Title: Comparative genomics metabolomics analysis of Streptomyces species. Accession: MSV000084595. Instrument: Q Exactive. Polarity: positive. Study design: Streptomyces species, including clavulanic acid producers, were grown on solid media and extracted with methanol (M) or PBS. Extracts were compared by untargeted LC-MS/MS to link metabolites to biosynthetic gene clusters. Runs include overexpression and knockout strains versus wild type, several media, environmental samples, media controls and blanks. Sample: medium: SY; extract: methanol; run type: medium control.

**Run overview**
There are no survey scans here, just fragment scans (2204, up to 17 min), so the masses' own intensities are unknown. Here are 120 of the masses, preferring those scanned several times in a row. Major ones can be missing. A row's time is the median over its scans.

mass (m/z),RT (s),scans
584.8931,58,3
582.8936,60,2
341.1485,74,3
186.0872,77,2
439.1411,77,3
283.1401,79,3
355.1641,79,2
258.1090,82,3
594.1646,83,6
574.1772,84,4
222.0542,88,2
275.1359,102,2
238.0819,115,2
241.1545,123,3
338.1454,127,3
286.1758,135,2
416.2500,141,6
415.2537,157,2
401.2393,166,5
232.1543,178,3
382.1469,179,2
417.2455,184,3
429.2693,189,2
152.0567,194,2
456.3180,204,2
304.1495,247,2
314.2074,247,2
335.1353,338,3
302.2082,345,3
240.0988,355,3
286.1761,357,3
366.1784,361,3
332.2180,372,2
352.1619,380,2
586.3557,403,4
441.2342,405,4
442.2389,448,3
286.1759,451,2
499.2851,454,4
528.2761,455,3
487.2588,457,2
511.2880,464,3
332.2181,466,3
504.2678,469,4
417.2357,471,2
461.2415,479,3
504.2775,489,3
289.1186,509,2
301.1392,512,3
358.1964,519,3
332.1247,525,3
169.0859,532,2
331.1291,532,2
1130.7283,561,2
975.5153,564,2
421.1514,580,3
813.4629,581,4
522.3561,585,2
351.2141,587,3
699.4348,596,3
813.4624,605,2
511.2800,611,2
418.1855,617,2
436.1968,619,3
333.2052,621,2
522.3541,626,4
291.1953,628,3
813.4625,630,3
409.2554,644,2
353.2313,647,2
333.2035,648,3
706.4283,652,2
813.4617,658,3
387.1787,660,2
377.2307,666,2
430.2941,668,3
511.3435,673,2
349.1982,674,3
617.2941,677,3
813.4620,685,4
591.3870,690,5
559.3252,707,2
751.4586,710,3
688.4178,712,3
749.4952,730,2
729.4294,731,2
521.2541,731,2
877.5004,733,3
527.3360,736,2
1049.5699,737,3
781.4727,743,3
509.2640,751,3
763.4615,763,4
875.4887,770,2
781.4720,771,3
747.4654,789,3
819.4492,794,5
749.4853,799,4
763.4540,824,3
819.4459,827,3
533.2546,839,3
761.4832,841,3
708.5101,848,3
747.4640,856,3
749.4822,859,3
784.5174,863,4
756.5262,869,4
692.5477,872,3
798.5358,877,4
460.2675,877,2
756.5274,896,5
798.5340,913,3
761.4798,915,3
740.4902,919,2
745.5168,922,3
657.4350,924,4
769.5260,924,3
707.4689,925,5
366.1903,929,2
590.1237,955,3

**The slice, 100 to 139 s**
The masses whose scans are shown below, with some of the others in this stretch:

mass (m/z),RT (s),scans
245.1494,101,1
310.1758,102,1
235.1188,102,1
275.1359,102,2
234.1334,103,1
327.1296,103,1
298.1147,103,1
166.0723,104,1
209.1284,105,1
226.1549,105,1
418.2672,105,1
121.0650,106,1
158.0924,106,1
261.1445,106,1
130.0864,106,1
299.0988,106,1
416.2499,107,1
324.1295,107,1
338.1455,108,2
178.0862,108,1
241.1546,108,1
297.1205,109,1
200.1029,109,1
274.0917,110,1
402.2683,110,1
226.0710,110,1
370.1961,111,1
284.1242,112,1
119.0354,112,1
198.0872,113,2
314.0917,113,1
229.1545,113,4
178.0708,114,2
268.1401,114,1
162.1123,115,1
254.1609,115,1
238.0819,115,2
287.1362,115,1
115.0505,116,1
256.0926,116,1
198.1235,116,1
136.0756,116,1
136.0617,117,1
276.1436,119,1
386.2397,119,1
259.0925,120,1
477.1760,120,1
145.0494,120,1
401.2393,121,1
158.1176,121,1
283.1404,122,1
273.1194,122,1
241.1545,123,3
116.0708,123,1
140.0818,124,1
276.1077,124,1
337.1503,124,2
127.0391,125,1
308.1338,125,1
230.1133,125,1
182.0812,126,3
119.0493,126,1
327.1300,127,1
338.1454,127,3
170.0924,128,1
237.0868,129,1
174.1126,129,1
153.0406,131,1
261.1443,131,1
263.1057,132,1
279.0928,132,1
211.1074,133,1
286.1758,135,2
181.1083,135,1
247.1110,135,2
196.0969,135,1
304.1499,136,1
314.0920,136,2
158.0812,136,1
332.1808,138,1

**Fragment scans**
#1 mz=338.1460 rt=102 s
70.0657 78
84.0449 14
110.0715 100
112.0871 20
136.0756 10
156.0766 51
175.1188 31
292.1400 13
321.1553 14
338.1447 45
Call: C14H20N5O5+; most likely C14H19N5O5 as [M+H]+. No structure assigned.
Annotated peaks:
  70.0657 = C4H8N+
  84.0449 = C4H6NO+
  110.0715 = C5H8N3+
  112.0871 = C5H10N3+
  136.0756 = C8H10NO+
  156.0766 = C6H10N3O2+ loss of C8H10N2O3
  175.1188 = C6H15N4O2+ loss of C8H5NO3
  292.1400 = C13H18N5O3+ loss of CH2O2
  338.1447 = precursor

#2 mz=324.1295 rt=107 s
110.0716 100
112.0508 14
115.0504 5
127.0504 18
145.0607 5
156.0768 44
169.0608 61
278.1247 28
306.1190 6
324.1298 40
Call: C13H18N5O5+; most likely C13H17N5O5 as [M+H]+. No structure assigned. Likely class: Carboxylic acids and derivatives.
Annotated peaks:
  110.0716 = C5H8N3+
  112.0508 = C4H6N3O+
  115.0504 = C4H7N2O2+
  127.0504 = C5H7N2O2+ loss of C8H11N3O3
  145.0607 = C5H9N2O3+ loss of C8H9N3O2
  156.0768 = C6H10N3O2+ loss of C7H8N2O3
  169.0608 = C7H9N2O3+ loss of C6H9N3O2
  278.1247 = C12H16N5O3+ loss of CH2O2
  306.1190 = C13H16N5O4+ loss of H2O
  324.1298 = precursor

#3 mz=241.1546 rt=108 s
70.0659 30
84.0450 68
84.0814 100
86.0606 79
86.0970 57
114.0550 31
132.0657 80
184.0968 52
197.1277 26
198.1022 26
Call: C12H21N2O3+; most likely C12H20N2O3 as [M+H]+. No structure assigned.
Annotated peaks:
  70.0659 = C4H8N+ loss of C8H13NO3
  84.0450 = C4H6NO+ loss of C8H15NO2
  84.0814 = C5H10N+ loss of C7H11NO3
  86.0606 = C4H8NO+ loss of C8H13NO2
  86.0970 = C5H12N+ loss of C7H9NO3
  114.0550 = C5H8NO2+ loss of C7H13NO
  132.0657 = C5H10NO3+ loss of C7H11N
  184.0968 = C9H14NO3+ loss of C3H7N

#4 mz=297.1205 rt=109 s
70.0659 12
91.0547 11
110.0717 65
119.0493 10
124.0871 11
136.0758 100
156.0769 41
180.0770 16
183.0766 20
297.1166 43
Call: By mass alone: 156.0769 C6H10N3O2+, 136.0758 C8H10NO+, 124.0871 C6H10N3+, 110.0717 C5H8N3+, 91.0547 C7H7+, 70.0659 C4H8N+. Often a marker: 136.0758 (tyrosine immonium), 110.0717 (histidine immonium); isomers are possible.

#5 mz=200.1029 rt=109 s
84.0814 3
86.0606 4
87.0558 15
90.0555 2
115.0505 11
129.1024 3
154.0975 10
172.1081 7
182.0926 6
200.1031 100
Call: Composition C8H14N3O3+; not identified further. Likely class: Carboxylic acids and derivatives.
Annotated peaks:
  84.0814 = C5H10N+ loss of C3H4N2O3
  86.0606 = C4H8NO+ loss of C4H6N2O2
  87.0558 = C3H7N2O+ loss of C5H7NO2
  90.0555 = C3H8NO2+ loss of C5H6N2O
  115.0505 = C4H7N2O2+ loss of C4H7NO
  129.1024 = C6H13N2O+ loss of C2HNO2
  154.0975 = C7H12N3O+ loss of CH2O2
  172.1081 = C7H14N3O2+ loss of CO
  182.0926 = C8H12N3O2+ loss of H2O
  200.1031 = precursor
Structure candidates for C8H13N3O3 [M+H]+, most likely first:
  4-(2-imino-3-methyl-5-oxoimidazolidin-1-yl)butanoic acid, CN1CC(=O)N(CCCC(=O)O)C1=N: 0.05
  CC=CC(=O)NC(=N)N(C)CC(=O)O (in silico): 0.05
  something else: 0.90

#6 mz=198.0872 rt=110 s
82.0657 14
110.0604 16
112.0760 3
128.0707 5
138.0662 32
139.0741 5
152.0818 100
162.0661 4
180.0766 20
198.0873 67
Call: Composition C8H12N3O3+; not identified further. Likely class: Diazines.
Annotated peaks:
  82.0657 = C5H8N+ loss of C3H4N2O3
  110.0604 = C6H8NO+ loss of C2H4N2O2
  128.0707 = C6H10NO2+ loss of C2H2N2O
  138.0662 = C6H8N3O+ loss of C2H4O2
  152.0818 = C7H10N3O+ loss of CH2O2
  180.0766 = C8H10N3O2+ loss of H2O
  198.0873 = precursor

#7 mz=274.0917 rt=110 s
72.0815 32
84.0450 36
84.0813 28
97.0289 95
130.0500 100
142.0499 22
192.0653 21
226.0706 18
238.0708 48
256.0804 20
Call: Composition C11H16NO7+; not identified further. Likely class: Carboxylic acids and derivatives.
Annotated peaks:
  72.0815 = C4H10N+
  84.0450 = C4H6NO+ loss of C7H10O6
  84.0813 = C5H10N+ loss of C6H6O7
  97.0289 = C5H5O2+ loss of C6H11NO5
  130.0500 = C5H8NO3+ loss of C6H8O4
  142.0499 = C6H8NO3+ loss of C5H8O4
  192.0653 = C10H10NO3+
  226.0706 = C10H12NO5+ loss of CH4O2
  238.0708 = C11H12NO5+ loss of 2 H2O
Structure candidates for C11H17NO8 [M+H-H2O]+, most likely first:
  N-Fructosyl pyroglutamate, O=C(O)C1CCC(=O)N1CC1(O)OC(CO)C(O)C1O: 0.12
  O=C(O)C1CCC(=O)N1CC1(O)OCC(O)C(O)C1O: 0.07
  O=C(CN1C(=O)CCC1C(=O)O)C(O)C(O)C(O)CO: 0.04
  something else: 0.77

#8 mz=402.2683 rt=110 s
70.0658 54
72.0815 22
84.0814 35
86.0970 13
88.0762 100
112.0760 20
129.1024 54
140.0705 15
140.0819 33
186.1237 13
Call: By mass alone: 140.0819 C6H10N3O+, 140.0705 C7H10NO2+, 129.1024 C6H13N2O+, 112.0760 C6H10NO+, 88.0762 C4H10NO+, 86.0970 C5H12N+, 84.0814 C5H10N+, 72.0815 C4H10N+, 70.0658 C4H8N+. Often a marker: 84.0814 (lysine or pipecolate immonium), 70.0658 (proline immonium); isomers are possible.

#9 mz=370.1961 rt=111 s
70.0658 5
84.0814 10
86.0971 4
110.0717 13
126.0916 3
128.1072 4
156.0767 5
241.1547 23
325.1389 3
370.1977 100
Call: Precursor loses C2H7N to 325.1389, C5H7NO3 to 241.1547. By mass alone: 156.0767 C6H10N3O2+, 128.1072 C7H14NO+, 126.0916 C7H12NO+, 110.0717 C5H8N3+, 86.0971 C5H12N+, 84.0814 C5H10N+, 70.0658 C4H8N+. Often a marker: 110.0717 (histidine immonium), 86.0971 (leucine or isoleucine immonium), 84.0814 (lysine or pipecolate immonium); isomers are possible.

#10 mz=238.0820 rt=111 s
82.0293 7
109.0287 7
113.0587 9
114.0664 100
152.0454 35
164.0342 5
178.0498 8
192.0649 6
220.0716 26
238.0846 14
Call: Composition C10H12N3O4+; not identified further.
Annotated peaks:
  82.0293 = C4H4NO+ loss of C6H8N2O3
  109.0287 = C6H5O2+ loss of C4H7N3O2
  114.0664 = C4H8N3O+ loss of C6H4O3
  152.0454 = C6H6N3O2+ loss of C4H6O2
  164.0342 = C8H6NO3+ loss of C2H6N2O
  178.0498 = C9H8NO3+ loss of CH4N2O
  220.0716 = C10H10N3O3+ loss of H2O
  238.0846 = precursor

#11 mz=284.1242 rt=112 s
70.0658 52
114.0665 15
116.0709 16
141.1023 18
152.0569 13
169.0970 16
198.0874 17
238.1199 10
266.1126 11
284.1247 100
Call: C12H18N3O5+; most likely C12H17N3O5 as [M+H]+. No structure assigned.
Annotated peaks:
  70.0658 = C4H8N+
  114.0665 = C4H8N3O+ loss of C8H10O4
  116.0709 = C5H10NO2+ loss of C7H8N2O3
  141.1023 = C7H13N2O+ loss of C5H5NO4
  169.0970 = C8H13N2O2+ loss of C4H5NO3
  198.0874 = C8H12N3O3+ loss of C4H6O2
  238.1199 = C11H16N3O3+ loss of CH2O2
  284.1247 = precursor
Structure candidates for C12H17N3O5 [M+H]+, most likely first:
  Cyclopetide 2, O=C(O)CCC1N=C(O)C2CCCN2C(=O)CN=C1O: 0.41
  O=C1CCC(C(=O)NCC(=O)N2CCCC2C(=O)O)N1: 0.15
  something else: 0.44

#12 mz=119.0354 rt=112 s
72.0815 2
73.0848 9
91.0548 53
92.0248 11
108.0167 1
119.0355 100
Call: Tentative composition C5H3N4+. Another ion of the same compound would help confirm this.

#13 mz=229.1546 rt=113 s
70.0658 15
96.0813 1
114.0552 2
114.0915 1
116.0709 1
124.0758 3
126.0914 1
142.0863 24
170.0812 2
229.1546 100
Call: Composition C11H21N2O3+; not identified further. Likely class: Carboxylic acids and derivatives.
Annotated peaks:
  70.0658 = C4H8N+ loss of C7H13NO3
  114.0552 = C5H8NO2+ loss of C6H13NO
  124.0758 = C7H10NO+ loss of C4H11NO2
  142.0863 = C7H12NO2+ loss of C4H9NO
  170.0812 = C8H12NO3+ loss of C3H9N
  229.1546 = precursor
Structure candidates for C11H20N2O3 [M]+, most likely first:
  Tmap, CC(C(=O)N1CCCC1C(=O)[O-])[N+](C)(C)C: 0.50
  something else: 0.50

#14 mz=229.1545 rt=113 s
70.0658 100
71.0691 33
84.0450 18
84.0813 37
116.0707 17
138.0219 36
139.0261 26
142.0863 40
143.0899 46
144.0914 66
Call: C11H21N2O3+; most likely C11H20N2O3 as [M+H]+. No structure assigned.

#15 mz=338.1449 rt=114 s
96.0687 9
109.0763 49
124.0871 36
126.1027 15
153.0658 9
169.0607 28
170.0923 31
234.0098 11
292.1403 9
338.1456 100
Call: C14H20N5O5+; most likely C14H19N5O5 as [M+H]+. No structure assigned.
Annotated peaks:
  109.0763 = C6H9N2+
  124.0871 = C6H10N3+
  126.1027 = C6H12N3+
  153.0658 = C7H9N2O2+ loss of C7H11N3O3
  169.0607 = C7H9N2O3+ loss of C7H11N3O2
  170.0923 = C7H12N3O2+ loss of C7H8N2O3
  292.1403 = C13H18N5O3+ loss of CH2O2
  338.1456 = precursor

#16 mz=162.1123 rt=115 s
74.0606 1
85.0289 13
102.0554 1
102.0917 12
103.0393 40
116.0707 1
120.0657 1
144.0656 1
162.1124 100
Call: Composition C7H16NO3+; not identified further.
Annotated peaks:
  85.0289 = C4H5O2+
  102.0917 = C5H12NO+ loss of C2H4O2
  103.0393 = C4H7O3+ loss of C3H9N
  162.1124 = precursor

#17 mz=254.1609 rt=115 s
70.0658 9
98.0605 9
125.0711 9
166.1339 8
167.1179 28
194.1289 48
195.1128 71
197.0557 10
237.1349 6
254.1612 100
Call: Composition C11H20N5O2+; not identified further. Likely class: Carboxylic acids and derivatives.
Annotated peaks:
  70.0658 = C4H8N+ loss of C7H12N4O2
  98.0605 = C5H8NO+ loss of C6H12N4O
  125.0711 = C6H9N2O+ loss of C5H11N3O
  166.1339 = C9H16N3+ loss of C2H4N2O2
  167.1179 = C9H15N2O+ loss of C2H5N3O
  194.1289 = C10H16N3O+ loss of CH4N2O
  195.1128 = C10H15N2O2+ loss of CH5N3
  237.1349 = C11H17N4O2+ loss of NH3
  254.1612 = precursor

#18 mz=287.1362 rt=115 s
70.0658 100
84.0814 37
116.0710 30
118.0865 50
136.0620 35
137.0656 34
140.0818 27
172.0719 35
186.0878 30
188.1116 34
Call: By mass alone: 172.0719 C6H10N3O3+, 140.0818 C6H10N3O+, 136.0620 C5H6N5+, 118.0865 C5H12NO2+, 116.0710 C5H10NO2+, 84.0814 C5H10N+, 70.0658 C4H8N+. Often a marker: 136.0620 (protonated adenine), 84.0814 (lysine or pipecolate immonium), 70.0658 (proline immonium); isomers are possible.

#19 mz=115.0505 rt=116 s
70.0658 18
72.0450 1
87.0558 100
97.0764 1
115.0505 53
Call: C4H7N2O2+; most likely C4H6N2O2 as [M+H]+. No structure assigned.
Annotated peaks:
  87.0558 = C3H7N2O+ loss of CO
  115.0505 = precursor
Structure candidates for C4H6N2O2 [M+H]+, most likely first:
  2,5-Diketopiperazine, OC1=NCC(O)=NC1: 0.19
  5-hydroxy-3-methyl-1H-imidazol-2-one, Cn1cc(O)[nH]c1=O: 0.06
  something else: 0.75

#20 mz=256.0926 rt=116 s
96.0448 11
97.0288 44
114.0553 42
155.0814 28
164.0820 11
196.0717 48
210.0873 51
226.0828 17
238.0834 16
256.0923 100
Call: Composition C10H14N3O5+; not identified further.
Annotated peaks:
  96.0448 = C5H6NO+ loss of C5H8N2O4
  97.0288 = C5H5O2+ loss of C5H9N3O3
  114.0553 = C5H8NO2+ loss of C5H6N2O3
  155.0814 = C7H11N2O2+ loss of C3H3NO3
  164.0820 = C8H10N3O+ loss of C2H4O4
  196.0717 = C8H10N3O3+ loss of C2H4O2
  210.0873 = C9H12N3O3+ loss of CH2O2
  226.0828 = C9H12N3O4+ loss of CH2O
  238.0834 = C10H12N3O4+ loss of H2O
  256.0923 = precursor

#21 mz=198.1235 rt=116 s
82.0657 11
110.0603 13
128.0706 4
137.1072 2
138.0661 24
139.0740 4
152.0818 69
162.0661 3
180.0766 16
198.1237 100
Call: C9H16N3O2+; most likely C9H15N3O2 as [M+H]+. No structure assigned.
Annotated peaks:
  82.0657 = C5H8N+ loss of C4H8N2O2
  110.0603 = C6H8NO+ loss of C3H8N2O
  128.0706 = C6H10NO2+ loss of C3H6N2
  138.0661 = C6H8N3O+ loss of C3H8O
  152.0818 = C7H10N3O+ loss of C2H6O
  198.1237 = precursor

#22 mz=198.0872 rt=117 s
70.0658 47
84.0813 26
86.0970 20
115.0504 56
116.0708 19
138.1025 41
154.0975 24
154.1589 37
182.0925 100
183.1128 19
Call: C8H12N3O3+; most likely C8H11N3O3 as [M+H]+. No structure assigned.
Annotated peaks:
  70.0658 = C4H8N+ loss of C4H4N2O3
  84.0813 = C5H10N+ loss of C3H2N2O3
  86.0970 = C5H12N+ loss of C3N2O3
  115.0504 = C4H7N2O2+ loss of C4H5NO
  116.0708 = C5H10NO2+ loss of C3H2N2O
  154.0975 = C7H12N3O+ loss of CO2

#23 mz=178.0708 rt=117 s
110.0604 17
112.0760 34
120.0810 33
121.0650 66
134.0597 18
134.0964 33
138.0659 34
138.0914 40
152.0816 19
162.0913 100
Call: By mass alone: 112.0760 C6H10NO+, 110.0604 C6H8NO+.

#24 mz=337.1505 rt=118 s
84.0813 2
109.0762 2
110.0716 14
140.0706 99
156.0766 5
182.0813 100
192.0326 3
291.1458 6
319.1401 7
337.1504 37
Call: C15H21N4O5+; most likely C15H20N4O5 as [M+H]+. No structure assigned.
Annotated peaks:
  110.0716 = C5H8N3+
  140.0706 = C7H10NO2+ loss of C8H11N3O3
  156.0766 = C6H10N3O2+ loss of C9H11NO3
  182.0813 = C9H12NO3+ loss of C6H9N3O2
  291.1458 = C14H19N4O3+ loss of CH2O2
  319.1401 = C15H19N4O4+ loss of H2O
  337.1504 = precursor

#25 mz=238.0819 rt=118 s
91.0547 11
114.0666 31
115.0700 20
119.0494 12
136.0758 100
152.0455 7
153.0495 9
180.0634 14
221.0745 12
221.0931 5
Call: Tentative composition C10H12N3O4+.
Annotated peaks:
  91.0547 = C7H7+ loss of C3H5N3O4
  114.0666 = C4H8N3O+ loss of C6H4O3
  119.0494 = C8H7O+ loss of C2H5N3O3
  136.0758 = C8H10NO+ loss of C2H2N2O3
  152.0455 = C6H6N3O2+ loss of C4H6O2

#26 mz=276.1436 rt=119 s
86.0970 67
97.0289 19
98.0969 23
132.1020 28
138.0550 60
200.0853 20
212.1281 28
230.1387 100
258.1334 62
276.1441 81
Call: Composition C12H22NO6+; not identified further.
Annotated peaks:
  86.0970 = C5H12N+ loss of C7H10O6
  97.0289 = C5H5O2+ loss of C7H17NO4
  98.0969 = C6H12N+ loss of C6H10O6
  132.1020 = C6H14NO2+ loss of C6H8O4
  138.0550 = C7H8NO2+
  212.1281 = C11H18NO3+ loss of CH2O2 + H2O
  230.1387 = C11H20NO4+ loss of CH2O2
  258.1334 = C12H20NO5+ loss of H2O
  276.1441 = precursor

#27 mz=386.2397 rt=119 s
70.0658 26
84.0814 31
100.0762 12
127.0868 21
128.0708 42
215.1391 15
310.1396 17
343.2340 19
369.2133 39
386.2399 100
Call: Composition C17H32N5O5+; not identified further.
Annotated peaks:
  70.0658 = C4H8N+
  84.0814 = C5H10N+
  100.0762 = C5H10NO+
  127.0868 = C6H11N2O+
  128.0708 = C6H10NO2+
  215.1391 = C10H19N2O3+ loss of C7H13N3O2
  343.2340 = C16H31N4O4+ loss of HNCO
  369.2133 = C17H29N4O5+ loss of NH3
  386.2399 = precursor

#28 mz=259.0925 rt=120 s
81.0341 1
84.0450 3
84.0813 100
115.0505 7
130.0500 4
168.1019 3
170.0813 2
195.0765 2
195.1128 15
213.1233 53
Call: C10H15N2O6+; most likely C10H14N2O6 as [M+H]+. No structure assigned.
Annotated peaks:
  84.0813 = C5H10N+ loss of C5H5NO6
  115.0505 = C4H7N2O2+ loss of C6H8O4
  130.0500 = C5H8NO3+ loss of C5H7NO3

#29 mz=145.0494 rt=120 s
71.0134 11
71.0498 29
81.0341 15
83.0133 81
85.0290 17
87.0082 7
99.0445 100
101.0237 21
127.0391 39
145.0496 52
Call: Composition C6H9O4+; not identified further.
Annotated peaks:
  71.0134 = C3H3O2+ loss of C3H6O2
  71.0498 = C4H7O+ loss of C2H2O3
  81.0341 = C5H5O+ loss of CH2O2 + H2O
  83.0133 = C4H3O2+ loss of C2H6O2
  85.0290 = C4H5O2+ loss of C2H4O2
  87.0082 = C3H3O3+ loss of C3H6O
  99.0445 = C5H7O2+ loss of CH2O2
  101.0237 = C4H5O3+ loss of C2H4O
  127.0391 = C6H7O3+ loss of H2O
  145.0496 = precursor

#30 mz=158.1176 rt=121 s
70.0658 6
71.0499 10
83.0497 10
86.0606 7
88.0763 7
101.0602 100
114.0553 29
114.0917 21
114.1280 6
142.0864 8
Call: Composition C8H16NO2+; not identified further.
Annotated peaks:
  70.0658 = C4H8N+ loss of C4H8O2
  71.0499 = C4H7O+ loss of C4H9NO
  83.0497 = C5H7O+ loss of C3H9NO
  86.0606 = C4H8NO+ loss of C4H8O
  88.0763 = C4H10NO+ loss of C4H6O
  101.0602 = C5H9O2+ loss of C3H7N
  114.0553 = C5H8NO2+ loss of C3H8
  114.0917 = C6H12NO+ loss of C2H4O
  114.1280 = C7H16N+ loss of CO2
  142.0864 = C7H12NO2+ loss of CH4

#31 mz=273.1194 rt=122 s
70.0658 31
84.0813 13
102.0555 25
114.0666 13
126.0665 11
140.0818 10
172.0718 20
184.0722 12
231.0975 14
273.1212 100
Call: By mass alone: 172.0718 C6H10N3O3+, 140.0818 C6H10N3O+, 126.0665 C5H8N3O+, 114.0666 C4H8N3O+, 102.0555 C4H8NO2+, 84.0813 C5H10N+, 70.0658 C4H8N+. Often a marker: 84.0813 (lysine or pipecolate immonium), 70.0658 (proline immonium); isomers are possible. Ranked ion formulas (unconfirmed): C10H17N4O5+ 0.41.

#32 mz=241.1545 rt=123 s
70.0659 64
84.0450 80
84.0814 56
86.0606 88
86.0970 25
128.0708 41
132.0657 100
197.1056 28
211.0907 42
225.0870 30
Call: Tentative composition C12H21N2O3+.
Annotated peaks:
  70.0659 = C4H8N+ loss of C8H13NO3
  84.0450 = C4H6NO+ loss of C8H15NO2
  84.0814 = C5H10N+ loss of C7H11NO3
  86.0606 = C4H8NO+ loss of C8H13NO2
  86.0970 = C5H12N+ loss of C7H9NO3
  128.0708 = C6H10NO2+ loss of C6H11NO
  132.0657 = C5H10NO3+ loss of C7H11N
  197.1056 = C10H15NO3+•

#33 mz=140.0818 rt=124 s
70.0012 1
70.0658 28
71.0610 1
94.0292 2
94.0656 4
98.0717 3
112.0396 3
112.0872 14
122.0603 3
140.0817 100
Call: Composition C6H10N3O+; not identified further.
Annotated peaks:
  70.0658 = C4H8N+ loss of C2H2N2O
  71.0610 = C3H7N2+ loss of C3H3NO
  94.0292 = C5H4NO+ loss of CH6N2
  98.0717 = C4H8N3+ loss of C2H2O
  112.0872 = C5H10N3+ loss of CO
  140.0817 = precursor

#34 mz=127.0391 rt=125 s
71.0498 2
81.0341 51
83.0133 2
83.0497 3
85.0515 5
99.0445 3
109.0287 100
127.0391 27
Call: Composition C6H7O3+; not identified further.
Annotated peaks:
  81.0341 = C5H5O+ loss of CH2O2
  109.0287 = C6H5O2+ loss of H2O
  127.0391 = precursor

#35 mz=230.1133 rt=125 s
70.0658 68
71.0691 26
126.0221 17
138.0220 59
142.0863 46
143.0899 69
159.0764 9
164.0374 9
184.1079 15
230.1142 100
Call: Tentative composition C9H16N3O4+. Another ion of the same compound would help confirm this.

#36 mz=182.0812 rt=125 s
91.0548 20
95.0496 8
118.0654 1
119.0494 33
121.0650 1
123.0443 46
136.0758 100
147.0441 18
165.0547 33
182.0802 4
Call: Composition C9H12NO3+; not identified further. Likely class: Carboxylic acids and derivatives.
Annotated peaks:
  91.0548 = C7H7+ loss of C2H5NO3
  95.0496 = C6H7O+ loss of C3H5NO2
  119.0494 = C8H7O+ loss of CH5NO2
  123.0443 = C7H7O2+ loss of C2H5NO
  136.0758 = C8H10NO+ loss of CH2O2
  147.0441 = C9H7O2+ loss of H2O + NH3
  165.0547 = C9H9O3+ loss of NH3
  182.0802 = precursor

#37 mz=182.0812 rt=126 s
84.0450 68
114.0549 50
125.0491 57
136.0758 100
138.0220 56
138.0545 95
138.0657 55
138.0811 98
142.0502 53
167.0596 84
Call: C9H12NO3+; most likely C9H11NO3 as [M+H]+. No structure assigned.

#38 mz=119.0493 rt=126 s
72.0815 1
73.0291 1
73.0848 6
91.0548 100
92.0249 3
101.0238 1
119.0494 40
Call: Composition C8H7O+; not identified further. May be an in-source fragment.
Annotated peaks:
  91.0548 = C7H7+ loss of CO
  119.0494 = precursor

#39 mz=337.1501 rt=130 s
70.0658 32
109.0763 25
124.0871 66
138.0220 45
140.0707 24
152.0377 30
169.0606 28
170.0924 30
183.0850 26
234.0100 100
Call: C15H21N4O5+; most likely C15H20N4O5 as [M+H]+. No structure assigned. This scan alone may not settle the call.
Annotated peaks:
  70.0658 = C4H8N+
  109.0763 = C6H9N2+
  124.0871 = C6H10N3+
  140.0707 = C7H10NO2+ loss of C8H11N3O3
  169.0606 = C7H9N2O3+ loss of C8H12N2O2
  170.0924 = C7H12N3O2+ loss of C8H9NO3

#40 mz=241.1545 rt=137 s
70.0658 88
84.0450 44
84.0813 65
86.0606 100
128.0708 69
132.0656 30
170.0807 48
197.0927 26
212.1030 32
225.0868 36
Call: Tentative composition C12H21N2O3+. This scan alone may not settle the call.
Annotated peaks:
  70.0658 = C4H8N+ loss of C8H13NO3
  84.0450 = C4H6NO+ loss of C8H15NO2
  84.0813 = C5H10N+ loss of C7H11NO3
  86.0606 = C4H8NO+ loss of C8H13NO2
  128.0708 = C6H10NO2+ loss of C6H11NO
  132.0656 = C5H10NO3+ loss of C7H11N
  170.0807 = C8H12NO3+ loss of C4H9N
  197.0927 = C9H13N2O3+ loss of C3H8

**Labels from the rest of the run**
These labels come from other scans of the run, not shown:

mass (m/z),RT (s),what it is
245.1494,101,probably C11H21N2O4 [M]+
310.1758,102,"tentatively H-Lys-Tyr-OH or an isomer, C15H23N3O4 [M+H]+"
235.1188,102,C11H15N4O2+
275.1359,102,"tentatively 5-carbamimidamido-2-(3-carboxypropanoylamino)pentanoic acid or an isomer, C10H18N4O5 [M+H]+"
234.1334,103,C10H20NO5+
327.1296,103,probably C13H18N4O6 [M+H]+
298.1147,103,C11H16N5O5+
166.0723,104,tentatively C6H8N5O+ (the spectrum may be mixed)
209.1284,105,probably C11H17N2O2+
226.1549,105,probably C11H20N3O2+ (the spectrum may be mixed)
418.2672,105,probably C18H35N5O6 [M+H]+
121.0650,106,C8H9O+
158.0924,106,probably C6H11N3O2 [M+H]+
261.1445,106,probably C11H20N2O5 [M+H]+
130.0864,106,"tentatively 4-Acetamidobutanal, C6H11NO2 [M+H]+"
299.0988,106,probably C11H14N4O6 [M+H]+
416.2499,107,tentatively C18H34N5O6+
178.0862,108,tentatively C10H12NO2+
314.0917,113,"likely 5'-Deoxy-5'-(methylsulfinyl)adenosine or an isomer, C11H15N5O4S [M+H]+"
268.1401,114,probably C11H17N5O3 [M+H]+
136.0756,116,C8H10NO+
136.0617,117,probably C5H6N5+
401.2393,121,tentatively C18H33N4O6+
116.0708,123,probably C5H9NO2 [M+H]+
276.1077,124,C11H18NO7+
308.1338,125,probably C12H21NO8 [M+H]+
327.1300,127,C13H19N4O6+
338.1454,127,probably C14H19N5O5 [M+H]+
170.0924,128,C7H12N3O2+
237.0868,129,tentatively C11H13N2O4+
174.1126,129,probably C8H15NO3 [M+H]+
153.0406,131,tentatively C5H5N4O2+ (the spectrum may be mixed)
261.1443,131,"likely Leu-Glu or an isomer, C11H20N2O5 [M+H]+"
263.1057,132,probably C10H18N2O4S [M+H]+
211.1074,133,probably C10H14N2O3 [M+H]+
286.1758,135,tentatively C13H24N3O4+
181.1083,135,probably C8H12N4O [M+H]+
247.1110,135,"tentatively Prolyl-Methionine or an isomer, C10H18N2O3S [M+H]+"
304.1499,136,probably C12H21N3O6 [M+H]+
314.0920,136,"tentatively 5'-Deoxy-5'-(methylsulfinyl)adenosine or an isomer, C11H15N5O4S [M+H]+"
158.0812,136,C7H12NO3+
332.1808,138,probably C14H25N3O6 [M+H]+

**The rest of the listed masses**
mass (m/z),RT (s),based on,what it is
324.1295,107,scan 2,probably C13H17N5O5 [M+H]+
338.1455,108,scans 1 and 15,probably C14H19N5O5 [M+H]+
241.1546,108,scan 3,probably C12H20N2O3 [M+H]+
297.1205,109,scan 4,not assigned
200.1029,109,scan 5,C8H14N3O3+
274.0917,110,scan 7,C11H16NO7+
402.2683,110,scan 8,not assigned
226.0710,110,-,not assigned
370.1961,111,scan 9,not assigned
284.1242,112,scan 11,probably C12H17N3O5 [M+H]+
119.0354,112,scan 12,tentatively C5H3N4+
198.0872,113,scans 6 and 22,probably C8H11N3O3 [M+H]+
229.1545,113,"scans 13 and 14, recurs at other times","probably C11H20N2O3 [M+H]+ (perhaps background, or a peak's tail)"
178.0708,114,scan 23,not assigned
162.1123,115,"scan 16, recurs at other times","C7H16NO3+ (perhaps background, or a peak's tail)"
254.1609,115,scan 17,C11H20N5O2+
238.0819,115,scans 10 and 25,C10H12N3O4+
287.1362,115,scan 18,not assigned
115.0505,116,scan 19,probably C4H6N2O2 [M+H]+
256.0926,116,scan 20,C10H14N3O5+
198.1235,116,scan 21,probably C9H15N3O2 [M+H]+
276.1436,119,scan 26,C12H22NO6+
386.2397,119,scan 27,C17H32N5O5+
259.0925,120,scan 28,probably C10H14N2O6 [M+H]+
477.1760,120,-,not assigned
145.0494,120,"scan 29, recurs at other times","C6H9O4+ (perhaps background, or a peak's tail)"
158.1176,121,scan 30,C8H16NO2+
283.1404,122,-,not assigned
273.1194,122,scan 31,not assigned
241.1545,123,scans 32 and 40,tentatively C12H21N2O3+
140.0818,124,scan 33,C6H10N3O+
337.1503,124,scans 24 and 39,probably C15H20N4O5 [M+H]+
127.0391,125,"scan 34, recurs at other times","C6H7O3+ (perhaps background, or a peak's tail)"
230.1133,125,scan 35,tentatively C9H16N3O4+
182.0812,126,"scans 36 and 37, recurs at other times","probably C9H11NO3 [M+H]+ (perhaps background, or a peak's tail)"
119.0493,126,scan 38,C8H7O+
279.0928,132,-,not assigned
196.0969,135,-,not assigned